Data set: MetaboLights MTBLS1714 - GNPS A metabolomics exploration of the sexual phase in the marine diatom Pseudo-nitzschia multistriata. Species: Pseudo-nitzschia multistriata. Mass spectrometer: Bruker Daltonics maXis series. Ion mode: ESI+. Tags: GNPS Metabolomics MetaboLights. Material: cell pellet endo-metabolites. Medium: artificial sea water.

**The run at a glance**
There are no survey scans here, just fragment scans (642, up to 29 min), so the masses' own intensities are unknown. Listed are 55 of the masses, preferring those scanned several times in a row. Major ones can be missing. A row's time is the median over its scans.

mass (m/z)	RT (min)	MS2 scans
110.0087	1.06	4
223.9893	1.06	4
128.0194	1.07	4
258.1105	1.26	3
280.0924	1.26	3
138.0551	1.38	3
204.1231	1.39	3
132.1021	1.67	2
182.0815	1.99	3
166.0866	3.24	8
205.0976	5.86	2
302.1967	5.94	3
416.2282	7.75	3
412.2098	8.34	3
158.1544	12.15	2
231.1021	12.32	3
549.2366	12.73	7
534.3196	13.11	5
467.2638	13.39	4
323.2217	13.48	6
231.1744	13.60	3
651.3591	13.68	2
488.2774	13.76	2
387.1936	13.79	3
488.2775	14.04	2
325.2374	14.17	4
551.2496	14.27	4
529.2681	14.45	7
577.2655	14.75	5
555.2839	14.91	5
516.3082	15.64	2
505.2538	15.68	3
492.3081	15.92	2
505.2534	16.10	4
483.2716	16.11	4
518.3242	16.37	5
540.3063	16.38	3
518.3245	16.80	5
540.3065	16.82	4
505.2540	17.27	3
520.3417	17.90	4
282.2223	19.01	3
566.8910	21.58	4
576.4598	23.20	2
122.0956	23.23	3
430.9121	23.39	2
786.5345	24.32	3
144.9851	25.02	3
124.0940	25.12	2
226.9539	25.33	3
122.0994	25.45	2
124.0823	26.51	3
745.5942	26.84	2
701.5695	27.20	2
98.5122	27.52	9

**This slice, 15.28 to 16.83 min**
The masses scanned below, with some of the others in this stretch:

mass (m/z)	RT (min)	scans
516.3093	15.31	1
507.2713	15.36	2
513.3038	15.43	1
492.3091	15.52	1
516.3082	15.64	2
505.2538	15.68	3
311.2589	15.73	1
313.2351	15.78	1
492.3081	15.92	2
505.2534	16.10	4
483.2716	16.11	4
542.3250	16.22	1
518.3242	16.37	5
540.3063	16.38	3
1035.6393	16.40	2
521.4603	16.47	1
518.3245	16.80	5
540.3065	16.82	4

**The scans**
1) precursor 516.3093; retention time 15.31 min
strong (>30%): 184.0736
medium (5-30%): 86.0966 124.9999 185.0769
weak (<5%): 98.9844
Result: Lipid LPC 18:4 (C26H46NO7P, [M+H]+); chains and positions are not fixed.
Peak assignments:
86.0966 C5H12N+
124.9999 C2H6O4P+
184.0736 C5H15NO4P+

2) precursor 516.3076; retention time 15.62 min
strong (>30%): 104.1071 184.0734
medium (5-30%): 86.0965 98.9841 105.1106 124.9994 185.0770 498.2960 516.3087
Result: Level 3: LPC 18:4 | C26H46NO7P | [M+H]+. Double-bond position and branching are not determined.
Peak assignments:
86.0965 C5H12N+
98.9841 H4O4P+
104.1071 C5H14NO+
124.9994 C2H6O4P+
184.0734 C5H15NO4P+
516.3087 C26H47NO7P+ (precursor)

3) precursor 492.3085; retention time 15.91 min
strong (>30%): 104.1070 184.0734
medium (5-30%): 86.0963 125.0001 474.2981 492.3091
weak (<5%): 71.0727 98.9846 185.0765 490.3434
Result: lysophosphatidylcholine; LPC 16:2; C24H46NO7P; [M+H]+. The chain is known only by its carbons and double bonds.
Peak assignments:
86.0963 C5H12N+
104.1070 C5H14NO+
125.0001 C2H6O4P+
184.0734 C5H15NO4P+
474.2981 C24H45NO6P+ (H2O lost)
492.3091 C24H47NO7P+ (precursor)

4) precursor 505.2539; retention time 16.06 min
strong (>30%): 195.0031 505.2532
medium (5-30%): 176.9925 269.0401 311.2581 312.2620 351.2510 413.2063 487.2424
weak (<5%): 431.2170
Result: Lipid LPG 16:1 (C22H43O9P, [M+Na]+); chains and positions are not fixed.
Peak assignments:
176.9925 C3H7NaO5P+
195.0031 C3H9NaO6P+
311.2581 C19H35O3+
351.2510 C19H36NaO4+
413.2063 C19H35NaO6P+ (C3H8O3 lost)
431.2170 C19H37NaO7P+ (C3H6O2 lost)
487.2424 C22H41NaO8P+ (H2O lost)
505.2532 C22H43NaO9P+ (precursor)

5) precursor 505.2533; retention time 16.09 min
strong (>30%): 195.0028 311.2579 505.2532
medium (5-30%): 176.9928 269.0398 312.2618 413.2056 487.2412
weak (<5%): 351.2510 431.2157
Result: Lipid LPG 16:1 (C22H43O9P, [M+Na]+); chains and positions are not fixed.
Peak assignments:
176.9928 C3H7NaO5P+
195.0028 C3H9NaO6P+
311.2579 C19H35O3+
351.2510 C19H36NaO4+
413.2056 C19H35NaO6P+ (C3H8O3 lost)
431.2157 C19H37NaO7P+ (C3H6O2 lost)
505.2532 C22H43NaO9P+ (precursor)

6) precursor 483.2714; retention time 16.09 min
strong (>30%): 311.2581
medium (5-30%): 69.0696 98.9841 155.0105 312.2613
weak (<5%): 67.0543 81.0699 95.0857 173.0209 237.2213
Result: Elutes with scan 4, and the two masses fit one molecule, C22H43O9P, as [M+Na]+ there and [M+H]+ here. So this ion is probably C22H44O9P+.
Peak assignments:
69.0696 C5H9+
98.9841 H4O4P+
155.0105 C3H8O5P+
311.2581 C19H35O3+

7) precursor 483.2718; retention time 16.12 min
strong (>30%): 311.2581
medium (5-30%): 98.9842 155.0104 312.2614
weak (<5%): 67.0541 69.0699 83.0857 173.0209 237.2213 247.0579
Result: Comes out with scan 4, and the two masses fit one molecule, C22H43O9P, as [M+Na]+ there and [M+H]+ here. The ion is then C22H44O9P+.
Peak assignments:
69.0699 C5H9+
98.9842 H4O4P+
155.0104 C3H8O5P+
311.2581 C19H35O3+

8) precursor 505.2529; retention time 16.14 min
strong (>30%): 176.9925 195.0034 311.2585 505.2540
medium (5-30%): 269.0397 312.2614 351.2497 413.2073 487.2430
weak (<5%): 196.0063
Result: Lipid LPG 16:1 (C22H43O9P, [M+Na]+); chains and positions are not fixed.
Peak assignments:
176.9925 C3H7NaO5P+
195.0034 C3H9NaO6P+
311.2585 C19H35O3+
351.2497 C19H36NaO4+
487.2430 C22H41NaO8P+ (H2O lost)
505.2540 C22H43NaO9P+ (precursor)

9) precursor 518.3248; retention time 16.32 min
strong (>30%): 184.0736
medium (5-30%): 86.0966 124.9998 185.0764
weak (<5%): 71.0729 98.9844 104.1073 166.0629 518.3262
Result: Composition C26H49NO7P+; not identified further. Class: Glycerophospholipids.
Peak assignments:
86.0966 C5H12N+
124.9998 C2H6O4P+
184.0736 C5H15NO4P+
518.3262 C26H49NO7P+ (precursor)

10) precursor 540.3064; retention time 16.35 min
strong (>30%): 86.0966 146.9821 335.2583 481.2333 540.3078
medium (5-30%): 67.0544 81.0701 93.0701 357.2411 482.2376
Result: A weak lead: LPC 18:3, C26H48NO7P, [M+Na]+.
Peak assignments:
67.0544 C5H7+
81.0701 C6H9+
86.0966 C5H12N+
93.0701 C7H9+
146.9821 C2H5NaO4P+
335.2583 C21H35O3+
481.2333 C23H39NaO7P+ (C3H9N lost)
540.3078 C26H48NNaO7P+ (precursor)

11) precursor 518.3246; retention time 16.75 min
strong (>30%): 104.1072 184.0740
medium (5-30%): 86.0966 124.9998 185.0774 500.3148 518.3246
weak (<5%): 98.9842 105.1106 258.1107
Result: [M+H]+ of LPC 18:3, C26H48NO7P (rule-based lipid annotation). The chain is known only by its carbons and double bonds.
Peak assignments:
86.0966 C5H12N+
98.9842 H4O4P+
104.1072 C5H14NO+
124.9998 C2H6O4P+
184.0740 C5H15NO4P+
500.3148 C26H47NO6P+ (H2O lost)
518.3246 C26H49NO7P+ (precursor)

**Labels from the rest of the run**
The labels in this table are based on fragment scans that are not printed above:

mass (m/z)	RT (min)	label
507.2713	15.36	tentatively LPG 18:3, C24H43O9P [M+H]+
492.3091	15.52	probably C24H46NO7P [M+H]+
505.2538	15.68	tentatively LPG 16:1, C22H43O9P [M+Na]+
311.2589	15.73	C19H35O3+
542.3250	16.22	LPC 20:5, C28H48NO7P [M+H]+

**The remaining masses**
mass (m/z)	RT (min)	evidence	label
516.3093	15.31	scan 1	LPC 18:4, C26H46NO7P [M+H]+
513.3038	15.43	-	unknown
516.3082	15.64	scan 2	LPC 18:4, C26H46NO7P [M+H]+
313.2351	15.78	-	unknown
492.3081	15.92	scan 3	LPC 16:2, C24H46NO7P [M+H]+
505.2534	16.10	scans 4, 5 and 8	LPG 16:1, C22H43O9P [M+Na]+
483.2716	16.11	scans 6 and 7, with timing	probably [M+H]+ of the molecule that gives 505.2534 (LPG 16:1)
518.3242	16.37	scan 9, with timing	probably [M+H]+ of the molecule that gives 540.3063 (tentatively LPC 18:3)
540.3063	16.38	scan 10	tentatively LPC 18:3, C26H48NO7P [M+Na]+
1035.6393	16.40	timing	probably [2M+H]+ of the molecule that gives 540.3063 (tentatively LPC 18:3)
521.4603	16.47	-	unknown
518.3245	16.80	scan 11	LPC 18:3, C26H48NO7P [M+H]+
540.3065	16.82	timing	probably [M+Na]+ of the molecule that gives 518.3245 (LPC 18:3)

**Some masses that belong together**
- At 16.10 min, 2 masses probably come from one molecule, LPG 16:1 (C22H43O9P): 505.2534 [M+Na]+ and 483.2716 [M+H]+.
- At 16.38 min, 3 masses probably come from one molecule, tentatively LPC 18:3 (C26H48NO7P): 540.3063 [M+Na]+, 518.3242 [M+H]+ and 1035.6393 [2M+H]+.
- At 16.80 min, 2 masses probably come from one molecule, LPC 18:3 (C26H48NO7P): 518.3245 [M+H]+ and 540.3065 [M+Na]+.